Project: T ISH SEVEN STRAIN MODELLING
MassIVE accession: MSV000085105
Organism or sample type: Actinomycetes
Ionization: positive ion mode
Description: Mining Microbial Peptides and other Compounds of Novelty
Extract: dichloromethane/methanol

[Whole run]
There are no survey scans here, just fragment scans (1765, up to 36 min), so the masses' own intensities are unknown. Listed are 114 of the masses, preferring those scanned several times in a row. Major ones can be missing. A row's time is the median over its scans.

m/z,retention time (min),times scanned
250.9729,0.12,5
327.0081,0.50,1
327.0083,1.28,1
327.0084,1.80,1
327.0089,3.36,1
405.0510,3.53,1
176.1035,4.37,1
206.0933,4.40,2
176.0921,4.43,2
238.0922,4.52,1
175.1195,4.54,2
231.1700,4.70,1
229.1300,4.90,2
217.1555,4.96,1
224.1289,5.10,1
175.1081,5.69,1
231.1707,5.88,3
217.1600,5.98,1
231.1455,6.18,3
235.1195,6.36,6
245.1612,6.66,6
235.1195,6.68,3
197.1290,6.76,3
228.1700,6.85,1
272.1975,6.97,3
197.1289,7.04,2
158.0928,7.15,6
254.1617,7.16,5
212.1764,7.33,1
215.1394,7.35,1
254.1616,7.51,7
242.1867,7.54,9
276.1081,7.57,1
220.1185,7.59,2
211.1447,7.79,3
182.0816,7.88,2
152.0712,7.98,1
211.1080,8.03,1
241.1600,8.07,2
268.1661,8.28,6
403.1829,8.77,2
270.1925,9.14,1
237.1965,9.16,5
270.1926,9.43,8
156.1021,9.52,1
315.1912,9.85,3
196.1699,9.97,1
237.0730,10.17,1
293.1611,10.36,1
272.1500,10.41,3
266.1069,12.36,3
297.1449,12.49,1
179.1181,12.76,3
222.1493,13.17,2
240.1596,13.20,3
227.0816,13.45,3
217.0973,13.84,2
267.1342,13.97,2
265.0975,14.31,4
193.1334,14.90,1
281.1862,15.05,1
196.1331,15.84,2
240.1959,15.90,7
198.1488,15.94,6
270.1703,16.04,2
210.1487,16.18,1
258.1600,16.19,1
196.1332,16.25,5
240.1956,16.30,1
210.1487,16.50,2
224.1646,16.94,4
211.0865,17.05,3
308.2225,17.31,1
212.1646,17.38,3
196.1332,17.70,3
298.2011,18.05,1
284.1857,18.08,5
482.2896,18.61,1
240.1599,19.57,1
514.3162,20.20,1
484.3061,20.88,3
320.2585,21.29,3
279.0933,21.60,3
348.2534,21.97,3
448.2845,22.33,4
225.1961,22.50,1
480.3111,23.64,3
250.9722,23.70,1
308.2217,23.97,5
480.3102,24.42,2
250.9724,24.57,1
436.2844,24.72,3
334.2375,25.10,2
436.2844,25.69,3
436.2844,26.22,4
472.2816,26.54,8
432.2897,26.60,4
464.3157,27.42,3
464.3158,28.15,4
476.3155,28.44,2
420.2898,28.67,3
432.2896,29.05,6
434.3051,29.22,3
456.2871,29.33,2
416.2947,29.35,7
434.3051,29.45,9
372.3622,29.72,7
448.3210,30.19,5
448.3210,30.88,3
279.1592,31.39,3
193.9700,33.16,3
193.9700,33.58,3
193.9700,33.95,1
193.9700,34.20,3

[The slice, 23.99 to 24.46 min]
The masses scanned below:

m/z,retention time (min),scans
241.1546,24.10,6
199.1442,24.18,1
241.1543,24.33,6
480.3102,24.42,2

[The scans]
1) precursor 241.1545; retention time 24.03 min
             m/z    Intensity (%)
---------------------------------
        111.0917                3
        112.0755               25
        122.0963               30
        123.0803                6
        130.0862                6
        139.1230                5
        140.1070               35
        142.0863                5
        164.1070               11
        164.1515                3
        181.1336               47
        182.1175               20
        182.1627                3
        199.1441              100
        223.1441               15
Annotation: Likely formula C12H20N2O3 ([M+H]+, ion C12H21N2O3+).
Peak assignments:
  112.0755 = C6H10NO+
  122.0963 = C8H12N+
  123.0803 = C8H11O+
  130.0862 = C6H12NO2+
  139.1230 = C8H15N2+
  142.0863 = C7H12NO2+ (loss of C5H9NO)
  164.1070 = C10H14NO+ (loss of C2H7NO2)
  181.1336 = C10H17N2O+ (loss of C2H4O2)
  182.1175 = C10H16NO2+ (loss of C2H5NO)
  199.1441 = C10H19N2O2+ (loss of C2H2O)
  223.1441 = C12H19N2O2+ (loss of H2O)

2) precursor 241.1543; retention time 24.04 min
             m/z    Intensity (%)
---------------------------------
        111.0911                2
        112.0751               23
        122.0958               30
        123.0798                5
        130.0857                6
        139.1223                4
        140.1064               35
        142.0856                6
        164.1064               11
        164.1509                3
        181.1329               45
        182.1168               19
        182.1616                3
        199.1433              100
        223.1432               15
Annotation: The ion is C12H21N2O3+.
Peak assignments:
  112.0751 = C6H10NO+
  122.0958 = C8H12N+
  123.0798 = C8H11O+
  130.0857 = C6H12NO2+
  139.1223 = C8H15N2+
  142.0856 = C7H12NO2+ (loss of C5H9NO)
  164.1064 = C10H14NO+ (loss of C2H7NO2)
  181.1329 = C10H17N2O+ (loss of C2H4O2)
  182.1168 = C10H16NO2+ (loss of C2H5NO)
  199.1433 = C10H19N2O2+ (loss of C2H2O)
  223.1432 = C12H19N2O2+ (loss of H2O)

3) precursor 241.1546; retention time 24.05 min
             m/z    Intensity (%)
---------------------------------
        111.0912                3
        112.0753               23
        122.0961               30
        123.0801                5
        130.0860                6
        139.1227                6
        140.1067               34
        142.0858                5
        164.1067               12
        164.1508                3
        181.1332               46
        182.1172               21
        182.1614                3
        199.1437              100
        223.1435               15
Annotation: The ion is C12H21N2O3+.
Peak assignments:
  112.0753 = C6H10NO+
  122.0961 = C8H12N+
  123.0801 = C8H11O+
  130.0860 = C6H12NO2+
  139.1227 = C8H15N2+
  142.0858 = C7H12NO2+ (loss of C5H9NO)
  164.1067 = C10H14NO+ (loss of C2H7NO2)
  181.1332 = C10H17N2O+ (loss of C2H4O2)
  182.1172 = C10H16NO2+ (loss of C2H5NO)
  199.1437 = C10H19N2O2+ (loss of C2H2O)
  223.1435 = C12H19N2O2+ (loss of H2O)

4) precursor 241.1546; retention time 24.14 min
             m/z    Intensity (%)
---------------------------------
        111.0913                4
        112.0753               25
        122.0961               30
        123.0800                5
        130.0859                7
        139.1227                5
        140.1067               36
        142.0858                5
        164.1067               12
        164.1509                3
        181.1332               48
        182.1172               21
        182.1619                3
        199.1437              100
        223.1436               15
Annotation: The ion is C12H21N2O3+.
Peak assignments:
  112.0753 = C6H10NO+
  122.0961 = C8H12N+
  123.0800 = C8H11O+
  130.0859 = C6H12NO2+
  139.1227 = C8H15N2+
  142.0858 = C7H12NO2+ (loss of C5H9NO)
  164.1067 = C10H14NO+ (loss of C2H7NO2)
  181.1332 = C10H17N2O+ (loss of C2H4O2)
  182.1172 = C10H16NO2+ (loss of C2H5NO)
  199.1437 = C10H19N2O2+ (loss of C2H2O)
  223.1436 = C12H19N2O2+ (loss of H2O)

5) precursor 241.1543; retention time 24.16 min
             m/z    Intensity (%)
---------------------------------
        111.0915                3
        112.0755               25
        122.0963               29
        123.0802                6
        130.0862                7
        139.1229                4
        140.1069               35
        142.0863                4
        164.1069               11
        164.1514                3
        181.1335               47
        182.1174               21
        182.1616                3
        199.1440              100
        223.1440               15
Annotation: The ion is C12H21N2O3+.
Peak assignments:
  112.0755 = C6H10NO+
  122.0963 = C8H12N+
  123.0802 = C8H11O+
  130.0862 = C6H12NO2+
  139.1229 = C8H15N2+
  142.0863 = C7H12NO2+ (loss of C5H9NO)
  164.1069 = C10H14NO+ (loss of C2H7NO2)
  181.1335 = C10H17N2O+ (loss of C2H4O2)
  182.1174 = C10H16NO2+ (loss of C2H5NO)
  199.1440 = C10H19N2O2+ (loss of C2H2O)
  223.1440 = C12H19N2O2+ (loss of H2O)

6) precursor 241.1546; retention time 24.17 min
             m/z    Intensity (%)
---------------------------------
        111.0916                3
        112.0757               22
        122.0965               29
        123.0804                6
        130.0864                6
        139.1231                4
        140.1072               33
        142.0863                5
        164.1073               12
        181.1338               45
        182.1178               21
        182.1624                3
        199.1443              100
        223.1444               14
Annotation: The ion is C12H21N2O3+.
Peak assignments:
  112.0757 = C6H10NO+
  122.0965 = C8H12N+
  123.0804 = C8H11O+
  130.0864 = C6H12NO2+
  139.1231 = C8H15N2+
  142.0863 = C7H12NO2+ (loss of C5H9NO)
  164.1073 = C10H14NO+ (loss of C2H7NO2)
  181.1338 = C10H17N2O+ (loss of C2H4O2)
  182.1178 = C10H16NO2+ (loss of C2H5NO)
  199.1443 = C10H19N2O2+ (loss of C2H2O)
  223.1444 = C12H19N2O2+ (loss of H2O)

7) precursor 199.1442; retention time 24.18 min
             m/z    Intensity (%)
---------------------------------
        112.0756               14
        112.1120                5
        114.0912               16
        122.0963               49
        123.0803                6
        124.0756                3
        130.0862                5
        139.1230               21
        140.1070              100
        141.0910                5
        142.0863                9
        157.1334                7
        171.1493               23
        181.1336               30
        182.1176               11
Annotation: The ion is C10H19N2O2+.
Peak assignments:
  112.0756 = C6H10NO+ (loss of C4H9NO)
  112.1120 = C7H14N+ (loss of C3H5NO2)
  114.0912 = C6H12NO+ (loss of C4H7NO)
  122.0963 = C8H12N+ (loss of C2H7NO2)
  123.0803 = C8H11O+ (loss of C2H8N2O)
  130.0862 = C6H12NO2+ (loss of C4H7N)
  139.1230 = C8H15N2+ (loss of C2H4O2)
  141.0910 = C8H13O2+ (loss of C2H6N2)
  142.0863 = C7H12NO2+ (loss of C3H7N)
  157.1334 = C8H17N2O+ (loss of C2H2O)
  171.1493 = C9H19N2O+ (loss of CO)
  181.1336 = C10H17N2O+ (loss of H2O)
  182.1176 = C10H16NO2+ (loss of NH3)

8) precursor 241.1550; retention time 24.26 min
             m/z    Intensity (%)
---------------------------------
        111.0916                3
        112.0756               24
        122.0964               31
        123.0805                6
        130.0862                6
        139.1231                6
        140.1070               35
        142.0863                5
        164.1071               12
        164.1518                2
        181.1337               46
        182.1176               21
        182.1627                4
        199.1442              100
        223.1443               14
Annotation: The ion is C12H21N2O3+.
Peak assignments:
  112.0756 = C6H10NO+
  122.0964 = C8H12N+
  123.0805 = C8H11O+
  130.0862 = C6H12NO2+
  139.1231 = C8H15N2+
  142.0863 = C7H12NO2+ (loss of C5H9NO)
  164.1071 = C10H14NO+ (loss of C2H7NO2)
  181.1337 = C10H17N2O+ (loss of C2H4O2)
  182.1176 = C10H16NO2+ (loss of C2H5NO)
  199.1442 = C10H19N2O2+ (loss of C2H2O)
  223.1443 = C12H19N2O2+ (loss of H2O)

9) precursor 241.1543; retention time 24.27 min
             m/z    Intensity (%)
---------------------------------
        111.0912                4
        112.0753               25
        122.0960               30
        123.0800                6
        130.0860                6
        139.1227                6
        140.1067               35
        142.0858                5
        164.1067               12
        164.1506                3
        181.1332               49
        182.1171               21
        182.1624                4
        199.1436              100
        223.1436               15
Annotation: The ion is C12H21N2O3+.
Peak assignments:
  112.0753 = C6H10NO+
  122.0960 = C8H12N+
  123.0800 = C8H11O+
  130.0860 = C6H12NO2+
  139.1227 = C8H15N2+
  142.0858 = C7H12NO2+ (loss of C5H9NO)
  164.1067 = C10H14NO+ (loss of C2H7NO2)
  181.1332 = C10H17N2O+ (loss of C2H4O2)
  182.1171 = C10H16NO2+ (loss of C2H5NO)
  199.1436 = C10H19N2O2+ (loss of C2H2O)
  223.1436 = C12H19N2O2+ (loss of H2O)

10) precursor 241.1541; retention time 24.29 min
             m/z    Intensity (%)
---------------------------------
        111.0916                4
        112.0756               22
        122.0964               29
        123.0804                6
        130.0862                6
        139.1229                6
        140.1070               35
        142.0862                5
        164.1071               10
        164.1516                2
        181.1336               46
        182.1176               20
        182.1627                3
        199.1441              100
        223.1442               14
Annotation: The ion is C12H21N2O3+.
Peak assignments:
  112.0756 = C6H10NO+
  122.0964 = C8H12N+
  123.0804 = C8H11O+
  130.0862 = C6H12NO2+
  139.1229 = C8H15N2+
  142.0862 = C7H12NO2+ (loss of C5H9NO)
  164.1071 = C10H14NO+ (loss of C2H7NO2)
  181.1336 = C10H17N2O+ (loss of C2H4O2)
  182.1176 = C10H16NO2+ (loss of C2H5NO)
  199.1441 = C10H19N2O2+ (loss of C2H2O)
  223.1442 = C12H19N2O2+ (loss of H2O)

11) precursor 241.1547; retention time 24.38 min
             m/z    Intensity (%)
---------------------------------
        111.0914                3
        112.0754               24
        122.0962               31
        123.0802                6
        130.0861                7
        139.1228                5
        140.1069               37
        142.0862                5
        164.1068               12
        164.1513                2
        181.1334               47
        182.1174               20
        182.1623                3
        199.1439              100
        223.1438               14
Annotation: Likely formula C12H20N2O3 ([M+H]+, ion C12H21N2O3+).
Peak assignments:
  112.0754 = C6H10NO+
  122.0962 = C8H12N+
  123.0802 = C8H11O+
  130.0861 = C6H12NO2+
  139.1228 = C8H15N2+
  142.0862 = C7H12NO2+ (loss of C5H9NO)
  164.1068 = C10H14NO+ (loss of C2H7NO2)
  181.1334 = C10H17N2O+ (loss of C2H4O2)
  182.1174 = C10H16NO2+ (loss of C2H5NO)
  199.1439 = C10H19N2O2+ (loss of C2H2O)
  223.1438 = C12H19N2O2+ (loss of H2O)

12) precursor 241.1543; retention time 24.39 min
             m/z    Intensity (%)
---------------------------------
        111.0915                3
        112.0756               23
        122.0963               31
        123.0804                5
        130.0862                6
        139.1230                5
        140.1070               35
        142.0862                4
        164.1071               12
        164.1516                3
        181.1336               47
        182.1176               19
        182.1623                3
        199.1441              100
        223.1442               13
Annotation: Likely formula C12H20N2O3 ([M+H]+, ion C12H21N2O3+).
Peak assignments:
  112.0756 = C6H10NO+
  122.0963 = C8H12N+
  123.0804 = C8H11O+
  130.0862 = C6H12NO2+
  139.1230 = C8H15N2+
  142.0862 = C7H12NO2+ (loss of C5H9NO)
  164.1071 = C10H14NO+ (loss of C2H7NO2)
  181.1336 = C10H17N2O+ (loss of C2H4O2)
  182.1176 = C10H16NO2+ (loss of C2H5NO)
  199.1441 = C10H19N2O2+ (loss of C2H2O)
  223.1442 = C12H19N2O2+ (loss of H2O)

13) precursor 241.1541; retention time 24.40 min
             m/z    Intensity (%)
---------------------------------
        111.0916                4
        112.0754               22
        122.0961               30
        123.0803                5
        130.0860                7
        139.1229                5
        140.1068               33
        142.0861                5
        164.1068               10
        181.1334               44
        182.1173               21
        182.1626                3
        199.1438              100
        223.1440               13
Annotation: Likely formula C12H20N2O3 ([M+H]+, ion C12H21N2O3+).
Peak assignments:
  112.0754 = C6H10NO+
  122.0961 = C8H12N+
  123.0803 = C8H11O+
  130.0860 = C6H12NO2+
  139.1229 = C8H15N2+
  142.0861 = C7H12NO2+ (loss of C5H9NO)
  164.1068 = C10H14NO+ (loss of C2H7NO2)
  181.1334 = C10H17N2O+ (loss of C2H4O2)
  182.1173 = C10H16NO2+ (loss of C2H5NO)
  199.1438 = C10H19N2O2+ (loss of C2H2O)
  223.1440 = C12H19N2O2+ (loss of H2O)

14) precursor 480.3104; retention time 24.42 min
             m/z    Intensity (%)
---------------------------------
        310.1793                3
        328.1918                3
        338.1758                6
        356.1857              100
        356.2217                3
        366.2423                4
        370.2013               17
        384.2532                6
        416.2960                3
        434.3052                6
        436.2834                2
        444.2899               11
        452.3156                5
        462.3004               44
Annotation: Tentative composition C30H42NO4+.
Peak assignments:
  338.1758 = C21H24NO3+
  356.1857 = C21H26NO4+
  370.2013 = C22H28NO4+
  384.2532 = C24H34NO3+ (loss of C6H8O)
  434.3052 = C29H40NO2+ (loss of CH2O2)
  444.2899 = C30H38NO2+ (loss of 2 H2O)
  452.3156 = C29H42NO3+ (loss of CO)
  462.3004 = C30H40NO3+ (loss of H2O)

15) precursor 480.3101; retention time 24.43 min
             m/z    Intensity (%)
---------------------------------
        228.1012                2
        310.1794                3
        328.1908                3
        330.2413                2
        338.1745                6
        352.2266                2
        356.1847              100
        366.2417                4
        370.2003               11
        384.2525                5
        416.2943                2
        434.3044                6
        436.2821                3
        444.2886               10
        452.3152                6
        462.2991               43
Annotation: Likely formula C30H41NO4 ([M+H]+, ion C30H42NO4+).
Peak assignments:
  338.1745 = C21H24NO3+
  356.1847 = C21H26NO4+
  366.2417 = C24H32NO2+
  370.2003 = C22H28NO4+
  384.2525 = C24H34NO3+ (loss of C6H8O)
  434.3044 = C29H40NO2+ (loss of CH2O2)
  444.2886 = C30H38NO2+ (loss of 2 H2O)
  452.3152 = C29H42NO3+ (loss of CO)
  462.2991 = C30H40NO3+ (loss of H2O)

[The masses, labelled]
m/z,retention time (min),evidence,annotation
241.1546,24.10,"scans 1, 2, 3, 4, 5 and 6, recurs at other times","probably C12H20N2O3 [M+H]+ (perhaps background, or a peak's tail)"
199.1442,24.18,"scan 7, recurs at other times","C10H19N2O2+ (perhaps background, or a peak's tail)"
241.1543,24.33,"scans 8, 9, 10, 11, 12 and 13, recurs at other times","probably C12H20N2O3 [M+H]+ (perhaps background, or a peak's tail)"
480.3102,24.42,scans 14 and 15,probably C30H41NO4 [M+H]+